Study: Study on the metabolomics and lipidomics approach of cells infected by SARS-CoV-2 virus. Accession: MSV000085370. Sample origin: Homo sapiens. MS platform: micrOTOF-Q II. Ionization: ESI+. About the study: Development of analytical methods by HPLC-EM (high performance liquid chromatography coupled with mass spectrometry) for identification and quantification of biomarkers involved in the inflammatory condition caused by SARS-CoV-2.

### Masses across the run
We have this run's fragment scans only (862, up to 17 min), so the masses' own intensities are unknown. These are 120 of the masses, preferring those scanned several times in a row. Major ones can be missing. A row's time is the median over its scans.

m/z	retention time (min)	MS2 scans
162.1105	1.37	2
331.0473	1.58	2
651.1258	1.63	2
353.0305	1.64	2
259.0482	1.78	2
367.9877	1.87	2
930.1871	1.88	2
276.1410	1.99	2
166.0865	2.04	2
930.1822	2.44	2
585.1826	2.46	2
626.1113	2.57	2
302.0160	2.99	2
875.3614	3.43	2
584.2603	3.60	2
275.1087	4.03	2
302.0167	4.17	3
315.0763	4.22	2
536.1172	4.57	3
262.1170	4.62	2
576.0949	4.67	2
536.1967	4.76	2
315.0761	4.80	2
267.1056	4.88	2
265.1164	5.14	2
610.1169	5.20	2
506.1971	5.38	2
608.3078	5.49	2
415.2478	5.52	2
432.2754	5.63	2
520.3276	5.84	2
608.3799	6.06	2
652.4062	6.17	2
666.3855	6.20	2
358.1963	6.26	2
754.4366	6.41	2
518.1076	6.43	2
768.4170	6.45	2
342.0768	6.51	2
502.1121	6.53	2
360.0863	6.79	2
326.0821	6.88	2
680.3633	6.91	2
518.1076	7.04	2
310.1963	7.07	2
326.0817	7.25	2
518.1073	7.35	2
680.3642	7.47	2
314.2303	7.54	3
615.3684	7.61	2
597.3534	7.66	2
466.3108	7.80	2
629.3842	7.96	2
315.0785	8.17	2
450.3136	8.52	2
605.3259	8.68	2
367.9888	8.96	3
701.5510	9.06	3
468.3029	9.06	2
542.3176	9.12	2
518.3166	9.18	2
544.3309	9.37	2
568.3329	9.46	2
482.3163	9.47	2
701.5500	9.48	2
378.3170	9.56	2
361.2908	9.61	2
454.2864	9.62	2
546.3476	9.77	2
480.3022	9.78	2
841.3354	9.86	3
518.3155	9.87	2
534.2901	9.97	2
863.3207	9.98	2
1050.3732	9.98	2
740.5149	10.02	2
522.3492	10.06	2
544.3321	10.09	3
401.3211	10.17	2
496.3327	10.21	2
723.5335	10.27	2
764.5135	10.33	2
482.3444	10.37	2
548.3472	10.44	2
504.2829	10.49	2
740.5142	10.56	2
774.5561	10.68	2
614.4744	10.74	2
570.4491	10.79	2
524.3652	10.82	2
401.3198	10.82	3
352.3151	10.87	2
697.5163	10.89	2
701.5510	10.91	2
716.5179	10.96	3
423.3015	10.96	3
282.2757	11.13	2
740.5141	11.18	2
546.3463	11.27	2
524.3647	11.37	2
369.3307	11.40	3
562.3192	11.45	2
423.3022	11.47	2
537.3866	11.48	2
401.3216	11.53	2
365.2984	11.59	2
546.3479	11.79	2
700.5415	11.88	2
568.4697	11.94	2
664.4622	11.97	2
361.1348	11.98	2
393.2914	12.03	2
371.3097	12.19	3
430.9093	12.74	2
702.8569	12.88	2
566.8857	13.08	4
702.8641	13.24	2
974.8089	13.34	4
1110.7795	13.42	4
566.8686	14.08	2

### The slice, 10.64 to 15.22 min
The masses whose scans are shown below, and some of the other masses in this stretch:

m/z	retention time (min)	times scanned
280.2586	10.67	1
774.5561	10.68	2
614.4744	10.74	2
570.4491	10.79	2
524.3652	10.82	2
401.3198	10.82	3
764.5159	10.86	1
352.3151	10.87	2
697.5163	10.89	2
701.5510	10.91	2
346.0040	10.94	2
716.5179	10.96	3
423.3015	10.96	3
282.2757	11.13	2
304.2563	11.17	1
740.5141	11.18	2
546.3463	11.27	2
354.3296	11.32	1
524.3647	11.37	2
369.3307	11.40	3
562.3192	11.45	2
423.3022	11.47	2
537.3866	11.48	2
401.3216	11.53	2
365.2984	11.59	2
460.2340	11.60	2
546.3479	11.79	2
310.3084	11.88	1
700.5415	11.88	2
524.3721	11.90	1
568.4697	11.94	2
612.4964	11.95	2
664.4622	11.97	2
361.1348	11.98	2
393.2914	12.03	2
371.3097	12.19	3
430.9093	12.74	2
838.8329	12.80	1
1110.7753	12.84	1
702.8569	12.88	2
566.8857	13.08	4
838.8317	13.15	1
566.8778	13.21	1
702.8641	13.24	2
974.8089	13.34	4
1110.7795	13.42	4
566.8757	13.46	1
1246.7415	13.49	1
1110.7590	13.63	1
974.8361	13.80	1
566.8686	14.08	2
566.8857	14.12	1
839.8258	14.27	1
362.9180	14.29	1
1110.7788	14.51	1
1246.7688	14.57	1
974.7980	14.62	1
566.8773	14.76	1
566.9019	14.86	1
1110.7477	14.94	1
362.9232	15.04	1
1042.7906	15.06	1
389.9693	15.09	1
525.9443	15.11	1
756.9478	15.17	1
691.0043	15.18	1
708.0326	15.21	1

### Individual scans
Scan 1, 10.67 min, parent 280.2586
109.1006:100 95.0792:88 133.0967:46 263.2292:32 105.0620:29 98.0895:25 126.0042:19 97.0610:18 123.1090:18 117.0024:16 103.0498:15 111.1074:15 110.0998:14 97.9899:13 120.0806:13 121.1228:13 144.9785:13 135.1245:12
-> Unknown.

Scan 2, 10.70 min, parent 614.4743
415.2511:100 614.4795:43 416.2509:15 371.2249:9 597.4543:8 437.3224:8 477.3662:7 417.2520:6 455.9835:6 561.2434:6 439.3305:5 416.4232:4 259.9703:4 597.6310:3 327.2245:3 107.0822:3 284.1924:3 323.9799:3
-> Best ion formula, uncertain: C38H64NO5+.

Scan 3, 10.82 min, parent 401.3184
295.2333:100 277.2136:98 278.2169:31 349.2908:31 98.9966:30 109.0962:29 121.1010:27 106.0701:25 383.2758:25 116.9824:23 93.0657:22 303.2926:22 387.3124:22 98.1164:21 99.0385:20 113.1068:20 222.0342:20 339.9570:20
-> Small ions: 121.1010 C9H13+, 113.1068 C6H13N2+.

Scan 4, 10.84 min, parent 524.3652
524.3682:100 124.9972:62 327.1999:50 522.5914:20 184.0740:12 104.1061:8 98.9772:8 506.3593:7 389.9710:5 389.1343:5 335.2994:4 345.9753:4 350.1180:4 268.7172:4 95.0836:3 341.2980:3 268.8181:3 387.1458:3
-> Best ion formula, uncertain: C26H55NO7P+. Some main peaks are unassigned, so the spectrum may be mixed.

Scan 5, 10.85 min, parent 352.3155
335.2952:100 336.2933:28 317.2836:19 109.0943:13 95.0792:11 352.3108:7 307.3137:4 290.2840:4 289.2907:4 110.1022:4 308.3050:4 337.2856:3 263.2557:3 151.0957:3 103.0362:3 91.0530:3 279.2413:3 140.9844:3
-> Best ion formula, uncertain: C22H42NO2+. This scan alone may not settle the call.

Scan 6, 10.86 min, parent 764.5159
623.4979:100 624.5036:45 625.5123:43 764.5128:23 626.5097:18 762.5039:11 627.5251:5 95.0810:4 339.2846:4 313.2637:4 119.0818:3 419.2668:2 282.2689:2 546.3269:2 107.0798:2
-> Level 3: PE 38:6 | C43H74NO8P | [M+H]+.
Fragment ions:
m/z 764.5128 C43H75NO8P+ precursor
m/z 625.5123 C41H69O4+ loss of C2H6NO4P

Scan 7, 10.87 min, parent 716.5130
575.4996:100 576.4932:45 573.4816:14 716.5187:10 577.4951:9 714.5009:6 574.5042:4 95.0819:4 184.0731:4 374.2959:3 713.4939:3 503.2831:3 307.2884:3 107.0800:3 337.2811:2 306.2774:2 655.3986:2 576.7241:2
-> Fragments are those of a phosphatidylethanolamine. Mass fits PE 34:2, C39H74NO8P, as [M+H]+.
Fragment ions:
m/z 716.5187 C39H75NO8P+ precursor
m/z 576.4932 C36H66NO4+ loss of C3H9O4P
m/z 575.4996 C37H67O4+ loss of C2H8NO4P
m/z 573.4816 C37H65O4+

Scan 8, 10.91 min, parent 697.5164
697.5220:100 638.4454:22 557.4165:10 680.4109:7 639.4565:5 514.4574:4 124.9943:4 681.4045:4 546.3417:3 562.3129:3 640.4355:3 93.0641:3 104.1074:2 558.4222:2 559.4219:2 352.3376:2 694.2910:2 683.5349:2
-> Mass differences fit C3H9N to 638.4454. Small ions: 104.1074 C5H14NO+.

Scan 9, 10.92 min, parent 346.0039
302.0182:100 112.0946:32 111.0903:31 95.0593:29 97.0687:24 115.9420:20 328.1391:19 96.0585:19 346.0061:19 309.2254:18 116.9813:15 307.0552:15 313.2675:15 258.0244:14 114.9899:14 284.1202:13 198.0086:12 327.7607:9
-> Small ions: 111.0903 C6H11N2+, 95.0593 C5H7N2+.

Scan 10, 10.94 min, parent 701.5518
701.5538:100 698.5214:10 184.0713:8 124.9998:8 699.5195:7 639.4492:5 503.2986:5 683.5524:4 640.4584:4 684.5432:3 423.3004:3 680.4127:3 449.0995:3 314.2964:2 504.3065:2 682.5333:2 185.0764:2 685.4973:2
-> SM 34:2;O2, C39H77N2O6P, [M+H]+; sphingomyelin by its class-specific fragments.
Fragment ions:
m/z 701.5538 C39H78N2O6P+ precursor
m/z 682.5333 C39H75N2O5P+•
m/z 184.0713 C5H15NO4P+
m/z 124.9998 C2H6O4P+

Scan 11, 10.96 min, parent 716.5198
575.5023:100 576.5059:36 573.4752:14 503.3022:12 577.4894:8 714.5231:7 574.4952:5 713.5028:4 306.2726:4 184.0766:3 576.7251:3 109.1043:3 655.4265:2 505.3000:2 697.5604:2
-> Lipid: PE 34:2 (C39H74NO8P, [M+H]+).
Fragment ions:
m/z 577.4894 C33H70O5P+ loss of C6H5NO3
m/z 575.5023 C37H67O4+ loss of C2H8NO4P
m/z 574.4952 C33H69NO4P+ loss of C6H6O4

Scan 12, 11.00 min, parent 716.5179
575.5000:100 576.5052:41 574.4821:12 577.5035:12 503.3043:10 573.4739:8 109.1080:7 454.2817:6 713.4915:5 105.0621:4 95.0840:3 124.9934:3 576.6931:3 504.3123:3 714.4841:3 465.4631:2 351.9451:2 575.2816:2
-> PE 34:2, C39H74NO8P, [M+H]+; phosphatidylethanolamine by its class-specific fragments.
Fragment ions:
m/z 575.5000 C37H67O4+ loss of C2H8NO4P
m/z 574.4821 C36H64NO4+

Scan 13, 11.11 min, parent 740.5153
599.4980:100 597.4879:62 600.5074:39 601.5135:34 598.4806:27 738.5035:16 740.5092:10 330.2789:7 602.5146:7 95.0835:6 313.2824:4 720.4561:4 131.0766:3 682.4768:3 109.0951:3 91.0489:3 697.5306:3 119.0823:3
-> phosphatidylethanolamine; PE 36:4; C41H74NO8P; [M+H]+. Only the total of carbons and double bonds is known.
Fragment ions:
m/z 740.5092 C41H75NO8P+ precursor
m/z 601.5135 C39H69O4+ loss of C2H6NO4P
m/z 600.5074 C35H71NO4P+ loss of C6H4O4
m/z 599.4980 C39H67O4+ loss of C2H8NO4P
m/z 597.4879 C39H65O4+
m/z 330.2789 C22H36NO+

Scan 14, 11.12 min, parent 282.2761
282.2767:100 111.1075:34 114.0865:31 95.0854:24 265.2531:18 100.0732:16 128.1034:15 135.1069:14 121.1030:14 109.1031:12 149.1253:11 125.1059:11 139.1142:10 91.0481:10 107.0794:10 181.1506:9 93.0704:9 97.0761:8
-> Best ion formula, uncertain: C18H36NO+. Some main peaks are unassigned, so the spectrum may be mixed.

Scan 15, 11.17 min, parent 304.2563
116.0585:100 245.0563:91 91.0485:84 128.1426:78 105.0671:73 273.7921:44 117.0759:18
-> Best ion formula, uncertain: C18H35NNaO+. Another ion of the same compound would help confirm this. Confidence 0.70.
Fragment ions:
m/z 128.1426 C8H18N+ loss of C10H17NaO

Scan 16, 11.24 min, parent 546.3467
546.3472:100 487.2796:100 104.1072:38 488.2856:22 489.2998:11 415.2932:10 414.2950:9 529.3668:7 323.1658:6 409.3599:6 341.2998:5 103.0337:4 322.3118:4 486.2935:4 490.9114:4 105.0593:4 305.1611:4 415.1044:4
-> [M+Na]+ of LPC 18:0, C26H54NO7P. Confidence 0.93.
Fragment ions:
m/z 546.3472 C26H54NNaO7P+ precursor
m/z 487.2796 C23H45NaO7P+ loss of C3H9N
m/z 486.2935 C23H46NNaO6P+ loss of C3H8O
m/z 104.1072 C5H14NO+

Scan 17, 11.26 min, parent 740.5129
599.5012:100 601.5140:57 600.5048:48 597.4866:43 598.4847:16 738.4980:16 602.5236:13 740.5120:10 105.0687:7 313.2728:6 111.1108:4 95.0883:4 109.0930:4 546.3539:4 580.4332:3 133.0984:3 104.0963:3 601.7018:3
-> Lipid: PE 36:4 (C41H74NO8P, [M+H]+).
Fragment ions:
m/z 740.5120 C41H75NO8P+ precursor
m/z 601.5140 C39H69O4+ loss of C2H6NO4P
m/z 599.5012 C39H67O4+ loss of C2H8NO4P
m/z 597.4866 C39H65O4+
m/z 313.2728 C19H37O3+
m/z 105.0687 C8H9+

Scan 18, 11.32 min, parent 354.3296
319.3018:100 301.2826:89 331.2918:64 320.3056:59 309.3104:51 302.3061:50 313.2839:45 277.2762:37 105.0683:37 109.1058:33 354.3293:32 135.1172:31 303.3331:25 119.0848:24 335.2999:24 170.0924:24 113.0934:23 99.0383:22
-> Mass differences fit CH3NO to 309.3104. Small ions: 119.0848 C9H11+.

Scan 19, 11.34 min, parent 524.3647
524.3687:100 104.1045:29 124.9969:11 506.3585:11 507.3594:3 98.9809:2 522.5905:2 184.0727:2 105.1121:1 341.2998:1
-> The ion is C26H55NO7P+.

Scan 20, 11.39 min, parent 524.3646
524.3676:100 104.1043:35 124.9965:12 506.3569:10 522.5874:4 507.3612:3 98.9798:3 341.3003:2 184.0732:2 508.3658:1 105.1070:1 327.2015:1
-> The ion is C26H55NO7P+.

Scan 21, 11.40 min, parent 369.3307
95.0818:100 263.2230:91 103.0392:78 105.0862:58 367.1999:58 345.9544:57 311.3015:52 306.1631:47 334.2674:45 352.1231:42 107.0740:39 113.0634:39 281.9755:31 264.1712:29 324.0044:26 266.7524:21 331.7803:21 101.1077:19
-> Small ions: 103.0392 C4H7O3+, 101.1077 C5H13N2+.

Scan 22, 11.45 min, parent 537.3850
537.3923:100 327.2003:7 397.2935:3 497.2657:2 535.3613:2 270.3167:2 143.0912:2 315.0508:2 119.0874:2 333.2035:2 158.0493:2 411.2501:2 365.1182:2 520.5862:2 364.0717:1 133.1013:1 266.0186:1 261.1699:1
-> Small ions: 143.0912 C5H11N4O+, 133.1013 C10H13+.

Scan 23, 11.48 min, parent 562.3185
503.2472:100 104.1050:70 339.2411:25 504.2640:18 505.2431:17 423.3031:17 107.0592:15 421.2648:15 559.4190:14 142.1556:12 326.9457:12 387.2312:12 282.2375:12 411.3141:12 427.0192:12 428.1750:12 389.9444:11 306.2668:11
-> Mass differences fit C3H9N to 503.2472. Small ions: 107.0592 C6H7N2+.

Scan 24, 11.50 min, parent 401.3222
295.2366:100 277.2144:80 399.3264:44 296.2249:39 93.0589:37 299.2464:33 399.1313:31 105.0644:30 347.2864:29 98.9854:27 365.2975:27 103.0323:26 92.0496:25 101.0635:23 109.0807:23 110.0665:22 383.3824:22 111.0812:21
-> Small ions: 105.0644 C3H9N2O2+, 92.0496 C6H6N+.

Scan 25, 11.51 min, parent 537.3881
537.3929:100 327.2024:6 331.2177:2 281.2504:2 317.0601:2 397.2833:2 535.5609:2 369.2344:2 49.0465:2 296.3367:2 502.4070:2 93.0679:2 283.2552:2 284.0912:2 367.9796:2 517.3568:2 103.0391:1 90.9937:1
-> Best ion formula, uncertain: C35H53O4+. This scan alone may not settle the call.

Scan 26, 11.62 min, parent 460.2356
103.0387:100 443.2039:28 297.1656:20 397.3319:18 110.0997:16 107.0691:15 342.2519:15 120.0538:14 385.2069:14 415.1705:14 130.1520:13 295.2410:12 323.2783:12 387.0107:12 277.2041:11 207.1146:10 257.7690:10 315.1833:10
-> Mass differences fit C2H5NO2 to 385.2069. Small ions: 107.0691 C4H11O3+, 103.0387 C4H7O3+.

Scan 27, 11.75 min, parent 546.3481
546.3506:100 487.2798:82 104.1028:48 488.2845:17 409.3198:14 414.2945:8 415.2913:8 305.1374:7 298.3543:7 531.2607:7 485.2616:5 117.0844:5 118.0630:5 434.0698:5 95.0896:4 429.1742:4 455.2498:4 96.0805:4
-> Probably LPC 18:0, C26H54NO7P, as [M+Na]+. Confidence 0.90.
Fragment ions:
m/z 546.3506 C26H54NNaO7P+ precursor
m/z 487.2798 C23H45NaO7P+ loss of C3H9N
m/z 415.2913 C21H45NaO4P+ loss of C5H9NO3
m/z 96.0805 C6H10N+

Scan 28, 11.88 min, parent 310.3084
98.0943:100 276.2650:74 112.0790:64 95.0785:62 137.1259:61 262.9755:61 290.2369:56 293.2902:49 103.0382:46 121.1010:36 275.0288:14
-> Small ions: 103.0382 C4H7O3+.

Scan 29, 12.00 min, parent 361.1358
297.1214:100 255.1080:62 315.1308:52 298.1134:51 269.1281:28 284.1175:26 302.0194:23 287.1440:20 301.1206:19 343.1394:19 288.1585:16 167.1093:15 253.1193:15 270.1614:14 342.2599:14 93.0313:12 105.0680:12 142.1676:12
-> Mass differences fit CH2O2 to 315.1308, CH2O2 + H2O to 297.1214.

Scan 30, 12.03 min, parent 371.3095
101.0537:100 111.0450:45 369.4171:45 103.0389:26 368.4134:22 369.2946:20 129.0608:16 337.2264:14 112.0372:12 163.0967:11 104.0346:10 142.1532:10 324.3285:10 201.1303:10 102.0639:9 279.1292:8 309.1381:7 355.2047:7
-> Small ions: 104.0346 C3H6NO3+, 103.0389 C4H7O3+.

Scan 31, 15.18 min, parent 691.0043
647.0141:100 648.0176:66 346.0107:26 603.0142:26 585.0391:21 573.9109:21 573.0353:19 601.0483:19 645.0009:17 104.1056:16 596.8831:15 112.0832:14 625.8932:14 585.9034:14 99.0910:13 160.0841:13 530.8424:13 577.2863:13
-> Mass differences fit CO2 to 647.0141, CH2O2 to 645.0009. Small ions: 104.1056 C5H14NO+, 99.0910 C5H11N2+.

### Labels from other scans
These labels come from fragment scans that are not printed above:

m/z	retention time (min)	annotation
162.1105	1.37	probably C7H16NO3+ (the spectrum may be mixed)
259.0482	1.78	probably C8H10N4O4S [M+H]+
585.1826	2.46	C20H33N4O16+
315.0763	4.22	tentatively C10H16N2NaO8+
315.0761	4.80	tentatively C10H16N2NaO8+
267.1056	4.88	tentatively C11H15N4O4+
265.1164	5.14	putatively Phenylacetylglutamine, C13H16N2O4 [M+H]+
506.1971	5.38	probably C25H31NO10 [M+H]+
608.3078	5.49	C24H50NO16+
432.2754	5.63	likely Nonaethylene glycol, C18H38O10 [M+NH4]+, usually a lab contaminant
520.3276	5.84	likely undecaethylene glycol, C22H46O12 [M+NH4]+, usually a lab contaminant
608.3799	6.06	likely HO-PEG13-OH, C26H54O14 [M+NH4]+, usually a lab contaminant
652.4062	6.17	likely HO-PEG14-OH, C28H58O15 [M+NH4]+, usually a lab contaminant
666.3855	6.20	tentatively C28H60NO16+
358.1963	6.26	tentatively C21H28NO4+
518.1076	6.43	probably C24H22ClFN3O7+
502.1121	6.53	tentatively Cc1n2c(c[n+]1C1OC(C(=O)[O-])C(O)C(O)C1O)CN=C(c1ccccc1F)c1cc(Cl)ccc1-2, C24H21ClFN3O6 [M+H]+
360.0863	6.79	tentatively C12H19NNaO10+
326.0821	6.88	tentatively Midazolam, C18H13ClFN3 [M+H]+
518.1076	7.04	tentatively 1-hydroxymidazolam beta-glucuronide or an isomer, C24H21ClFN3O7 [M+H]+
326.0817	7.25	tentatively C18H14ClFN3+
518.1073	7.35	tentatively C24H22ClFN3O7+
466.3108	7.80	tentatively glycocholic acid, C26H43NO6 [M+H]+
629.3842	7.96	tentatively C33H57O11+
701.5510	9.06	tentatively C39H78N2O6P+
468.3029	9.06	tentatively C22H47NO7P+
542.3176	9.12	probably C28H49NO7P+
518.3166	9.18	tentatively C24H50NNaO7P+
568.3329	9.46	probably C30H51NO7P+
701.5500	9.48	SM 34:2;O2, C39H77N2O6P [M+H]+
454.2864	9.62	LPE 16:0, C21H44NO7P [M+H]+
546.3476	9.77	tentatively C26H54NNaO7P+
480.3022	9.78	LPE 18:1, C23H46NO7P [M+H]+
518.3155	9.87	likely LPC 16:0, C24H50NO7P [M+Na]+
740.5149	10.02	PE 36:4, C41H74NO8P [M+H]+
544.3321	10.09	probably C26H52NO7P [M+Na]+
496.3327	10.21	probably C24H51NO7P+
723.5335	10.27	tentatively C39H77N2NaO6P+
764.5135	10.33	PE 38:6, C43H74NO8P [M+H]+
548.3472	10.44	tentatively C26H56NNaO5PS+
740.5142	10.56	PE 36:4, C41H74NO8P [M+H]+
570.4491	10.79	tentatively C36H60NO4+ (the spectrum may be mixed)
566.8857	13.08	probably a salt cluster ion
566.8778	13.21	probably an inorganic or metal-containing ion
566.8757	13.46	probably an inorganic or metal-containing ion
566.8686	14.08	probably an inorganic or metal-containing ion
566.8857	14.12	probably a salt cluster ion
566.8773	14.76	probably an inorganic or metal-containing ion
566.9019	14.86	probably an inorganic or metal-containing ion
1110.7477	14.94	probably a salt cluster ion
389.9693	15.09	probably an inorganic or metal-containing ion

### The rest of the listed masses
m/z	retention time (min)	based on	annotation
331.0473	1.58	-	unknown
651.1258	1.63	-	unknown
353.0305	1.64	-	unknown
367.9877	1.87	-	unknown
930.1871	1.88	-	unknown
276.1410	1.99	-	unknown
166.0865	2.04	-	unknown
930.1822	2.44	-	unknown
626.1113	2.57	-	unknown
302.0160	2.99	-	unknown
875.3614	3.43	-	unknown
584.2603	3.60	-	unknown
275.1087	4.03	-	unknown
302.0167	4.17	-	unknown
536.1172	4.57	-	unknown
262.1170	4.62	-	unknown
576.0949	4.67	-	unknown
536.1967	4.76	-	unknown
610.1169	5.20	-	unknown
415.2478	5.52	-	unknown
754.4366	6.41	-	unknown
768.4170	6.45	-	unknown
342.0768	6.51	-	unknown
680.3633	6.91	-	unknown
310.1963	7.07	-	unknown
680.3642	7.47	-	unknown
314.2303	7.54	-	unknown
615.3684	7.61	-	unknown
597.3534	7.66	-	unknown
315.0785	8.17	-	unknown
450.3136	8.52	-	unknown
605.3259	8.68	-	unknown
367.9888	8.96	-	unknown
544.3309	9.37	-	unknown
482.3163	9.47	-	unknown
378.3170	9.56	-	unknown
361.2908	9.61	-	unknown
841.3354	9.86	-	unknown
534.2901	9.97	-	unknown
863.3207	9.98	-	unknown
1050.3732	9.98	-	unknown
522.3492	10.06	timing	probably [M+H]+ of the molecule that gives 544.3321 (C26H52NO7P)
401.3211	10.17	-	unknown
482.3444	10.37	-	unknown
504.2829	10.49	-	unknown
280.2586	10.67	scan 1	unknown
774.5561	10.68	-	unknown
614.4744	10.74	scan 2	tentatively C38H64NO5+
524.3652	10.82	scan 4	tentatively C26H55NO7P+ (the spectrum may be mixed)
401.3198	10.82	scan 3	unknown
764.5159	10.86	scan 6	PE 38:6, C43H74NO8P [M+H]+
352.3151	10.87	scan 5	tentatively C22H42NO2+
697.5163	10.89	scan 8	unknown
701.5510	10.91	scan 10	SM 34:2;O2, C39H77N2O6P [M+H]+
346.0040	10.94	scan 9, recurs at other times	unknown (perhaps background, or a peak's tail)
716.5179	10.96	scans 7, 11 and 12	PE 34:2, C39H74NO8P [M+H]+
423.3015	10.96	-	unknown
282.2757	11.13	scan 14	tentatively C18H36NO+ (the spectrum may be mixed)
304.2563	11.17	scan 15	tentatively C18H35NNaO+
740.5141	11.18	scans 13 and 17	PE 36:4, C41H74NO8P [M+H]+
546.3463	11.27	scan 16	LPC 18:0, C26H54NO7P [M+Na]+
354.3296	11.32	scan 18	unknown
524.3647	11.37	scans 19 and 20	probably C26H55NO7P+
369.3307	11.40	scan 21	unknown
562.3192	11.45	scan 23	unknown
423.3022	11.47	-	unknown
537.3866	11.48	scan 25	tentatively C35H53O4+
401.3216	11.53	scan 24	unknown
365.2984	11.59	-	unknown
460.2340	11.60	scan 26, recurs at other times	unknown (perhaps background, or a peak's tail)
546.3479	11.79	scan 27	likely LPC 18:0, C26H54NO7P [M+Na]+
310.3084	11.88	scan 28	unknown
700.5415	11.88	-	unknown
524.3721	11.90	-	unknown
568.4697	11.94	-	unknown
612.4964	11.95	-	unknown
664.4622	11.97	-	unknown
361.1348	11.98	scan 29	unknown
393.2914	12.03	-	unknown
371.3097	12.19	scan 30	unknown
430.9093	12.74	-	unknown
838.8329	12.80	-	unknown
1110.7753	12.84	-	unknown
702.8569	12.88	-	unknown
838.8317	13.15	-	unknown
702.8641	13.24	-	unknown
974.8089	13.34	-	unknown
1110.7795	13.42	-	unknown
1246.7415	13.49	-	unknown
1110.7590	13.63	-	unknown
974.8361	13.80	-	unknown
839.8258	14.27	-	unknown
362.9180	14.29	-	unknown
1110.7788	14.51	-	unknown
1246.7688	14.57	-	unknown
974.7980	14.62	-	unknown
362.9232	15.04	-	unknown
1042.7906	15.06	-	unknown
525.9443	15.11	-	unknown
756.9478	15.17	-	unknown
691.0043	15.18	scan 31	unknown
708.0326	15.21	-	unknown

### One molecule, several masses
- At 10.09 min, 2 masses probably come from one molecule, C26H52NO7P: 544.3321 [M+Na]+ and 522.3492 [M+H]+.